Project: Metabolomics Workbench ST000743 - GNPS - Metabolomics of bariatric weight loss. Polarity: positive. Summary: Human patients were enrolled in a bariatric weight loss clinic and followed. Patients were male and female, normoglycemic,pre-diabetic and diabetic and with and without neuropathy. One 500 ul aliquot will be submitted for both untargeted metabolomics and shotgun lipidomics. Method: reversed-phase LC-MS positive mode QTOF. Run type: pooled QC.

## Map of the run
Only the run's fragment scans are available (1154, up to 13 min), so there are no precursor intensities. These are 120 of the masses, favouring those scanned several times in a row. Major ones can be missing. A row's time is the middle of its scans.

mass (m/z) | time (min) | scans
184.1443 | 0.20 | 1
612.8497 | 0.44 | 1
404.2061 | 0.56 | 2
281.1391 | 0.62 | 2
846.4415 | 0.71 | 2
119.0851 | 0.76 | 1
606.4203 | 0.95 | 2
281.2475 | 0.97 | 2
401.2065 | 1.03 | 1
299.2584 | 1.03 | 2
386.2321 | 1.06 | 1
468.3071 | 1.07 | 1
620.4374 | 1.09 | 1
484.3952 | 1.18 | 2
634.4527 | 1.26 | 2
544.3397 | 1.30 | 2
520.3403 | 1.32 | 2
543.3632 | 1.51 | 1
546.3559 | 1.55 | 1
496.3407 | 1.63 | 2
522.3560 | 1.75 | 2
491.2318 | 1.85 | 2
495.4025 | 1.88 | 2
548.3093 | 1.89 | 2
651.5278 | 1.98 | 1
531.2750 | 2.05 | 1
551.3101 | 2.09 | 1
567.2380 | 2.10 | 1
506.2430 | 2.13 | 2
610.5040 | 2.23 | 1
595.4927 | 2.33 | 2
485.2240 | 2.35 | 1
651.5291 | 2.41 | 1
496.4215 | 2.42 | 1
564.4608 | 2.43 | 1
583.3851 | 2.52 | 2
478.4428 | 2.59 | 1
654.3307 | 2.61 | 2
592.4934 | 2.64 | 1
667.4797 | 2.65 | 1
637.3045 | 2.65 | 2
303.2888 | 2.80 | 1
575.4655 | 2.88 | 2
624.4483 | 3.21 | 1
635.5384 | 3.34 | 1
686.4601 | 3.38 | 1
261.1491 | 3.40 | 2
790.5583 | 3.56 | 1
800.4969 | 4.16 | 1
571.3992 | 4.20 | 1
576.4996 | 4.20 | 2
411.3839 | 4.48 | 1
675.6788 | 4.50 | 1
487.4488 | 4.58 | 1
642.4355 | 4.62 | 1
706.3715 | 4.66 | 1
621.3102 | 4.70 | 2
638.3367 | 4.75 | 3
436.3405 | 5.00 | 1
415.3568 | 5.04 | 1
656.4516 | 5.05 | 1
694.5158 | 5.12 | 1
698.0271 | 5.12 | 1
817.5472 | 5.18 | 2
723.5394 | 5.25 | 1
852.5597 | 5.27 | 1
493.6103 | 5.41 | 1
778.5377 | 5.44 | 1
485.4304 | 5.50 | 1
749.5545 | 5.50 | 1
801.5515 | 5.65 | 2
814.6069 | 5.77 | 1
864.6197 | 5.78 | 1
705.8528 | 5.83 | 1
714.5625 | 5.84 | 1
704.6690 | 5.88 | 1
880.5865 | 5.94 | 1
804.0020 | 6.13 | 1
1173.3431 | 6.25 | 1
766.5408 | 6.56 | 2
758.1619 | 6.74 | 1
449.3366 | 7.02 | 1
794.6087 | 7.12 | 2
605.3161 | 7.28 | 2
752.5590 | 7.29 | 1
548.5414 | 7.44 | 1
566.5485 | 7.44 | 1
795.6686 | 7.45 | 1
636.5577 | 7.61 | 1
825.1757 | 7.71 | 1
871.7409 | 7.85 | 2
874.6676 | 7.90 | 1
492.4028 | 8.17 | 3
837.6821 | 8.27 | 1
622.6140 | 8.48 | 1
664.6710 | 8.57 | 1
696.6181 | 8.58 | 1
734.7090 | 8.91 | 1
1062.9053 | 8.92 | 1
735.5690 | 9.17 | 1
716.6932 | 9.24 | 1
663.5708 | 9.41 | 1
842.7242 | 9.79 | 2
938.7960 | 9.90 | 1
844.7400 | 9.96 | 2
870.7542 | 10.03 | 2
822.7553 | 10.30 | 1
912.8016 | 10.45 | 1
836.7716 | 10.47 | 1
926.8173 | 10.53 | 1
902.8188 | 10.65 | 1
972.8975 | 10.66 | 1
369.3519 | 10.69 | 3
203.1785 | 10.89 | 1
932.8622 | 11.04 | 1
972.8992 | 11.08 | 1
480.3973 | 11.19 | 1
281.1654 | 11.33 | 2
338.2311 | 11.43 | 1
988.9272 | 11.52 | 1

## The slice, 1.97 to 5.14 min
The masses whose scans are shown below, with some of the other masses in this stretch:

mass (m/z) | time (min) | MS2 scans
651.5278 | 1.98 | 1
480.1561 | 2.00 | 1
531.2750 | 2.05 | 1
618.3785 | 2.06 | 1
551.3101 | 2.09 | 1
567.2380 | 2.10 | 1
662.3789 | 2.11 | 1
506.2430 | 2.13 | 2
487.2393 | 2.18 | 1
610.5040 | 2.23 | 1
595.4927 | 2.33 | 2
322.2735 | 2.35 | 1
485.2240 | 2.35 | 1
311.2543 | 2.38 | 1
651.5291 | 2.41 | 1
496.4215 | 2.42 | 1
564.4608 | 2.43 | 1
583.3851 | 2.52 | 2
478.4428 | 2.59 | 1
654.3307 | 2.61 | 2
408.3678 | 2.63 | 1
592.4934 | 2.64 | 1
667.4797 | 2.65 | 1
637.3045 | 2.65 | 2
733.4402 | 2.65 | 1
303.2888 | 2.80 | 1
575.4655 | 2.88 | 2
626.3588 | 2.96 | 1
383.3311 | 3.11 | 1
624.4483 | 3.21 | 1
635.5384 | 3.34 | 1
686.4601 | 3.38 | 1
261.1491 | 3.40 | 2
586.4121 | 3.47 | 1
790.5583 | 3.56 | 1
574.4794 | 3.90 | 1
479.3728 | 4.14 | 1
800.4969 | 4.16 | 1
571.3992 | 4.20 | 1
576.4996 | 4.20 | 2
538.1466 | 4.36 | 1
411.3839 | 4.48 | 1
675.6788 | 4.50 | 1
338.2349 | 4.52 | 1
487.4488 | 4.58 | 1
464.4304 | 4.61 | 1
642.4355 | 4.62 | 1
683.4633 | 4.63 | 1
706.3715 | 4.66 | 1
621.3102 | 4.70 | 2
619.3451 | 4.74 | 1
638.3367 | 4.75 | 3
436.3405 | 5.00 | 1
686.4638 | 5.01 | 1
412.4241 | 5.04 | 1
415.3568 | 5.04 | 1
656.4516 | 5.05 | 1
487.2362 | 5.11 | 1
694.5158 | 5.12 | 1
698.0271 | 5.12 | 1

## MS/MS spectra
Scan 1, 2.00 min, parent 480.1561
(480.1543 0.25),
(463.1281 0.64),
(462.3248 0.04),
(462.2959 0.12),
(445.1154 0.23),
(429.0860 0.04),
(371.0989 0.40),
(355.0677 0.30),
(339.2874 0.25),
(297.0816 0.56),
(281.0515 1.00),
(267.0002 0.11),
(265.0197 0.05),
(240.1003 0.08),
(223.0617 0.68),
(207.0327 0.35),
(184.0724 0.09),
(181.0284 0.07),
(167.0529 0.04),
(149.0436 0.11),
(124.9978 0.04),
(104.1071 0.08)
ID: Mass differences fit NH3 to 463.1281. Fragments with one fitting formula: 104.1071 C5H14NO+.

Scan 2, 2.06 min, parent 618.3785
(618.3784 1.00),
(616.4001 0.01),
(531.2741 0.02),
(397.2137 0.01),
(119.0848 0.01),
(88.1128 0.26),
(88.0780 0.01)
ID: Fragments with one fitting formula: 88.1128 C5H14N+. Formula candidates: C38H52NO6+ 0.17.

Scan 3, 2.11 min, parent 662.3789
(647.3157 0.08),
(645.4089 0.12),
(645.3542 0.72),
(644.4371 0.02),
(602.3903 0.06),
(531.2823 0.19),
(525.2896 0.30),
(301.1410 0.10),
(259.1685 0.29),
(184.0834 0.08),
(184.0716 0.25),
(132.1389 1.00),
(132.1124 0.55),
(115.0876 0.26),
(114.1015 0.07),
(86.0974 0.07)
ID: Fragments with one fitting formula: 132.1389 C7H18NO+, 132.1124 C5H14N3O+, 114.1015 C5H12N3+.

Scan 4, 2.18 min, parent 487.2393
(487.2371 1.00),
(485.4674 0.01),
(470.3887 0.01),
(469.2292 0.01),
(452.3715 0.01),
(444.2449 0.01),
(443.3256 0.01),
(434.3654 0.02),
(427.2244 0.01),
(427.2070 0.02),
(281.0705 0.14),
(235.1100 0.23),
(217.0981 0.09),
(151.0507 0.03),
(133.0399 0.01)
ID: Formula candidates: C28H36N2NaO2S+ 0.14.

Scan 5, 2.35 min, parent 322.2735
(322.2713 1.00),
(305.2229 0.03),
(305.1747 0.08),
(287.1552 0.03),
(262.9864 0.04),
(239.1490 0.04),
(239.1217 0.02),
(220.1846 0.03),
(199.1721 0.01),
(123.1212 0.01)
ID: Ion formula probably C20H36NO2+.

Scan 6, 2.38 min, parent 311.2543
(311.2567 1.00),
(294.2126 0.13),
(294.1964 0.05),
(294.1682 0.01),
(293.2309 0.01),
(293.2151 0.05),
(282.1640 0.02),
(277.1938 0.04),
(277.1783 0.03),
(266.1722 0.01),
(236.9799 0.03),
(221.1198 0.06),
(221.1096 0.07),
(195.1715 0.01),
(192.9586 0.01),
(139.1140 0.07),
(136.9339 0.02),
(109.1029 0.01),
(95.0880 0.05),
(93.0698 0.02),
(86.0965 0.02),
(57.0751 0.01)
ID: Fragments with one fitting formula: 93.0698 C7H9+, 86.0965 C5H12N+. Often a marker: 86.0965 (leucine or isoleucine immonium); isomers are possible.

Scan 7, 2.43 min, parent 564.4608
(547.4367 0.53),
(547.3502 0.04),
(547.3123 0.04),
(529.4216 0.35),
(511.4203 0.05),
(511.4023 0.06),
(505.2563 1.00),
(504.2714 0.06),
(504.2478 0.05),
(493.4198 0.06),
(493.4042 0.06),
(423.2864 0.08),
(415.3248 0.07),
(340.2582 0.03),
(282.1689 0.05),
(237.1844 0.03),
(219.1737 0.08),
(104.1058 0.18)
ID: Mass differences fit H2O + NH3 to 529.4216. Fragments with one fitting formula: 104.1058 C5H14NO+. Often a marker: 104.1058 (choline); isomers are possible.

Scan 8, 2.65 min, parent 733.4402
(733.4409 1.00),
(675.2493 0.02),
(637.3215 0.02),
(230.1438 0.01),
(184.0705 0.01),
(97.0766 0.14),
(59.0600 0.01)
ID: Fragments with one fitting formula: 97.0766 C5H9N2+, 59.0600 C2H7N2+.

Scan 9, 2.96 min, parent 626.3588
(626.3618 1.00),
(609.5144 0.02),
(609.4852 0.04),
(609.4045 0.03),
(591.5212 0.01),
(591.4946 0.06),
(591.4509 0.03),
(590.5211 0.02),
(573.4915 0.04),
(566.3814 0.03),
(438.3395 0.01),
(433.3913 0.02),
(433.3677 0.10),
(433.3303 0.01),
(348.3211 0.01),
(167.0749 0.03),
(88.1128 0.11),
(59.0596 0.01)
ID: Fragments with one fitting formula: 88.1128 C5H14N+, 59.0596 C2H7N2+.

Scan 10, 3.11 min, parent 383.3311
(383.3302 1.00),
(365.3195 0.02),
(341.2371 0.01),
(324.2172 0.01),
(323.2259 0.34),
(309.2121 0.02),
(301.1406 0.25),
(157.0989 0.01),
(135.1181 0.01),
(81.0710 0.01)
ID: Ion formula probably C27H43O+. The call may need more than this one scan.

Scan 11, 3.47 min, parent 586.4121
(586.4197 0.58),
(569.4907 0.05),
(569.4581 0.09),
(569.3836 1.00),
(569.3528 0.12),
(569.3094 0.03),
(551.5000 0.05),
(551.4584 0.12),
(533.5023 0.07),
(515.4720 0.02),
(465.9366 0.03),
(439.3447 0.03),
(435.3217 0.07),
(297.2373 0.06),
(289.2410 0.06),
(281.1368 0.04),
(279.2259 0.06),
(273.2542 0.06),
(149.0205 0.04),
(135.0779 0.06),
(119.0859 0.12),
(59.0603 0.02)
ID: Mass differences fit NH3 to 569.3836. Fragments with one fitting formula: 119.0859 C9H11+. Formula candidates: C32H58N3NaO3P+ 0.09.

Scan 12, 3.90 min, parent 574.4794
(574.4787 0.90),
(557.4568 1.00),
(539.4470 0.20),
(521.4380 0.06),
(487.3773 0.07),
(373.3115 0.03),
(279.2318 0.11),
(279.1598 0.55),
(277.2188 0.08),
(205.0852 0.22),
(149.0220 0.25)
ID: Ion formula probably C36H64NO4+.
Annotated peaks: m/z 574.4787 precursor; m/z 557.4568 C36H61O4+ (loss of NH3); m/z 539.4470 C36H59O3+ (loss of H2O + NH3); m/z 487.3773 C31H51O4+ (loss of C5H13N); m/z 279.2318 C18H31O2+; m/z 279.1598 C16H23O4+; m/z 205.0852 C12H13O3+

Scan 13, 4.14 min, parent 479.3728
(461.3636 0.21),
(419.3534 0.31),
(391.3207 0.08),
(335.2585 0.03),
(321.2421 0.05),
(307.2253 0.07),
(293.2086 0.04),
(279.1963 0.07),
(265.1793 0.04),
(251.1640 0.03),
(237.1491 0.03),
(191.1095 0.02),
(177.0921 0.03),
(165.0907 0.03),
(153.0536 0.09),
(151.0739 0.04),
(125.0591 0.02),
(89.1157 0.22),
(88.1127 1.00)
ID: Ion formula probably C29H51O5+. May be an in-source fragment.

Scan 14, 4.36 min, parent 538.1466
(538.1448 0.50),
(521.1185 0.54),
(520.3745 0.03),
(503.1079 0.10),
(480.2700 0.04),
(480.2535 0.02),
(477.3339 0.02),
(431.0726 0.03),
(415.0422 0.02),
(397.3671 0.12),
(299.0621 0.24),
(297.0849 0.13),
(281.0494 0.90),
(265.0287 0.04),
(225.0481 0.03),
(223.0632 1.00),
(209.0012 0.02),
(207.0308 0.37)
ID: Mass differences fit NH3 to 521.1185, H2O + NH3 to 503.1079.

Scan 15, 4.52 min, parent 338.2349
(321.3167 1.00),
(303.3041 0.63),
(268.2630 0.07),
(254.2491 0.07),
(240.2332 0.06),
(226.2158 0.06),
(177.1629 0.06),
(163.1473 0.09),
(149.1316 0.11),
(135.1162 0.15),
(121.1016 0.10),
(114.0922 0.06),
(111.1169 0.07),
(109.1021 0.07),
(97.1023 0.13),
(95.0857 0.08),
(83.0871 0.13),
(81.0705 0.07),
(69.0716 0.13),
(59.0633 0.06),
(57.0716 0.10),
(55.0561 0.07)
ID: Fragments with one fitting formula: 163.1473 C12H19+, 149.1316 C11H17+, 135.1162 C10H15+, 121.1016 C9H13+, 111.1169 C8H15+, 95.0857 C7H11+, 81.0705 C6H9+.

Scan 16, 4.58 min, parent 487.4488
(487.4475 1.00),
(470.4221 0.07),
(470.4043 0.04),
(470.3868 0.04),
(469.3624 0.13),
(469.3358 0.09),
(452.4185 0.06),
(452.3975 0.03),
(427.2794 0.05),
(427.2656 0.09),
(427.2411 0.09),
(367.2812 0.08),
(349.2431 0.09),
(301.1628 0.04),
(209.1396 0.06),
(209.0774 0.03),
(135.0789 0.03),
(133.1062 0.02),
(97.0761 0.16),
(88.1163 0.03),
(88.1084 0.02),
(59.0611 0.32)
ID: Mass differences fit NH3 to 470.4221. Fragments with one fitting formula: 97.0761 C5H9N2+, 59.0611 C2H7N2+.

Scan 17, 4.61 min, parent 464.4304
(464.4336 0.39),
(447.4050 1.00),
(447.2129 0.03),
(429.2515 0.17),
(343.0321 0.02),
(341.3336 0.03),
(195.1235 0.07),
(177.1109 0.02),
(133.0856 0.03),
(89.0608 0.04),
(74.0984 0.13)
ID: Likely formula C26H54O5 ([M+NH4]+, ion C26H58NO5+). Class: Organooxygen compounds. This scan alone may not settle the call.
Chance of each structure for C26H54O5 [M+NH4]+: 2-[2-[2-(2-octadecoxyethoxy)ethoxy]ethoxy]ethanol, CCCCCCCCCCCCCCCCCCOCCOCCOCCOCCO 0.37; other 0.63
Annotated peaks: m/z 464.4336 precursor; m/z 447.4050 C26H55O5+ (loss of NH3); m/z 195.1235 C8H19O5+

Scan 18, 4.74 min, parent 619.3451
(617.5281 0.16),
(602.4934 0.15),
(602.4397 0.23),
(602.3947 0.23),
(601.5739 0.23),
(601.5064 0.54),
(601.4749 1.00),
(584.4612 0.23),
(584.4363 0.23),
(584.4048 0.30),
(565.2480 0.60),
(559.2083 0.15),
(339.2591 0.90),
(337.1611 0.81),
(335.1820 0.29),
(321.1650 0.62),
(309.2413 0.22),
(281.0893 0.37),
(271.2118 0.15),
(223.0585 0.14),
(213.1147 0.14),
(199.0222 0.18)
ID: Ion formula probably C32H52NaO10+.

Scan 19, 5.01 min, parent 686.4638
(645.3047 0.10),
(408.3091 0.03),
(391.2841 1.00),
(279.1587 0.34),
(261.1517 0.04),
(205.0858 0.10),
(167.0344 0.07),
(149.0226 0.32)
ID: Ion formula probably C40H64NO8+. This ion alone may not settle the call.
Annotated peaks: m/z 391.2841 C24H39O4+; m/z 279.1587 C16H23O4+; m/z 205.0858 C12H13O3+; m/z 167.0344 C8H7O4+; m/z 149.0226 C8H5O3+

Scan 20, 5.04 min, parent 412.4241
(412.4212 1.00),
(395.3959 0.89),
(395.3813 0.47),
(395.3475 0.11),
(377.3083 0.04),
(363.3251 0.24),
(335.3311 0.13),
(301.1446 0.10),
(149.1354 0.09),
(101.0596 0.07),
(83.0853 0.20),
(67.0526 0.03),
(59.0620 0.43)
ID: Mass differences fit NH3 to 395.3959. Fragments with one fitting formula: 83.0853 C6H11+.

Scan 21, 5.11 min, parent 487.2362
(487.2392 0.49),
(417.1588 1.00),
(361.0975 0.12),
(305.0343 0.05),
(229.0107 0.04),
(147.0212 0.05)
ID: Likely formula C24H40O6P2 ([M+H]+, ion C24H41O6P2+).
Chance of each structure for C24H40O6P2 [M+H]+: CC(C)(C)COP1OCC2(CO1)COP(Oc1ccc(C(C)(C)C)cc1C(C)(C)C)OC2 (in silico) 0.20; other 0.80
Annotated peaks: m/z 487.2392 precursor; m/z 417.1588 C19H31O6P2+ (loss of C5H10); m/z 361.0975 C15H23O6P2+; m/z 305.0343 C11H15O6P2+; m/z 147.0212 C5H8O3P+

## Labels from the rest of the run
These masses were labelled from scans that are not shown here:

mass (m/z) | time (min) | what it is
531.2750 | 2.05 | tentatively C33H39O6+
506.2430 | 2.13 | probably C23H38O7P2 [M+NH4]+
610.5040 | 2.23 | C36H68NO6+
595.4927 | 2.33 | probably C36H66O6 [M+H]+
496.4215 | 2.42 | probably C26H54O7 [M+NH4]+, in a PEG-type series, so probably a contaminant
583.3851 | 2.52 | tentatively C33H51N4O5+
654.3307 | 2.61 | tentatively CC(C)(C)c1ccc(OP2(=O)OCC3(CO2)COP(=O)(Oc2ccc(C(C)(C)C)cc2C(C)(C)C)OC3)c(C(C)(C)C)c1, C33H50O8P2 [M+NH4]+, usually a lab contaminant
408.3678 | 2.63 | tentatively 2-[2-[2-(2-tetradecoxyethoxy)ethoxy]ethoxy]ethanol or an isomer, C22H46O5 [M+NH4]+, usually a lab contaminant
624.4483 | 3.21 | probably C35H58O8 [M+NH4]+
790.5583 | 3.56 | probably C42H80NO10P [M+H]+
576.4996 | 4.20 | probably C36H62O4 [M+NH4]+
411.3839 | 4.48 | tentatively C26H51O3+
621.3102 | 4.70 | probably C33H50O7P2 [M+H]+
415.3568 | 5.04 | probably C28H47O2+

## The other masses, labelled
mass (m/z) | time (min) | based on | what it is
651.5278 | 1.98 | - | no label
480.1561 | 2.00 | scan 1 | no label
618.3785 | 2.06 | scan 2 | no label
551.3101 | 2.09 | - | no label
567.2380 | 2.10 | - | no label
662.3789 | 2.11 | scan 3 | no label
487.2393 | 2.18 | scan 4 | no label
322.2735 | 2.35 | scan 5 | tentatively C20H36NO2+
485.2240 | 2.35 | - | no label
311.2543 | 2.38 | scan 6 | no label
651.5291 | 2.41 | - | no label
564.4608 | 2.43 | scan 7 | no label
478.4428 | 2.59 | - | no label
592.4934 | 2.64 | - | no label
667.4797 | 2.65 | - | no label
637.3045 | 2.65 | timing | probably [M+H]+ of the molecule that gives 654.3307 (C33H50O8P2), usually a lab contaminant
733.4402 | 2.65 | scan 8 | no label
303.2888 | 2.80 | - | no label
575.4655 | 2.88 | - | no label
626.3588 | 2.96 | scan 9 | no label
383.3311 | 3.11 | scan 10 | tentatively C27H43O+
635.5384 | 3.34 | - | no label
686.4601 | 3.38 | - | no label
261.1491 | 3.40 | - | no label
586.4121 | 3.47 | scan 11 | no label
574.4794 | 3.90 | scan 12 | tentatively C36H64NO4+
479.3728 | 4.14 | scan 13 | tentatively C29H51O5+
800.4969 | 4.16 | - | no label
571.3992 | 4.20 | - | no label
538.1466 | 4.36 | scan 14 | no label
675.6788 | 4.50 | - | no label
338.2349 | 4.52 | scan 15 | no label
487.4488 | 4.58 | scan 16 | no label
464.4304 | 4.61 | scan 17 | probably C26H54O5 [M+NH4]+
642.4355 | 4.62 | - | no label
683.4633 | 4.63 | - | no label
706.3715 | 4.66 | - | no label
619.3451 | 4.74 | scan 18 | tentatively C32H52NaO10+
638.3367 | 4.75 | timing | probably [M+NH4]+ of the molecule that gives 621.3102 (C33H50O7P2)
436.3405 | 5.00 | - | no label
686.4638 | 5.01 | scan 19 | tentatively C40H64NO8+
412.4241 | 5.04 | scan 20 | no label
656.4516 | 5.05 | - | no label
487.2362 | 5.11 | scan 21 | probably C24H40O6P2 [M+H]+
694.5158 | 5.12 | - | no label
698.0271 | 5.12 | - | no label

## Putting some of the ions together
- At 2.61 min, 2 masses probably come from one molecule, tentatively CC(C)(C)c1ccc(OP2(=O)OCC3(CO2)COP(=O)(Oc2ccc(C(C)(C)C)cc2C(C)(C)C)OC3)c(C(C)(C)C)c1 (C33H50O8P2), usually a lab contaminant: 654.3307 [M+NH4]+ and 637.3045 [M+H]+.
- At 4.70 min, 2 masses probably come from one molecule, C33H50O7P2: 621.3102 [M+H]+ and 638.3367 [M+NH4]+.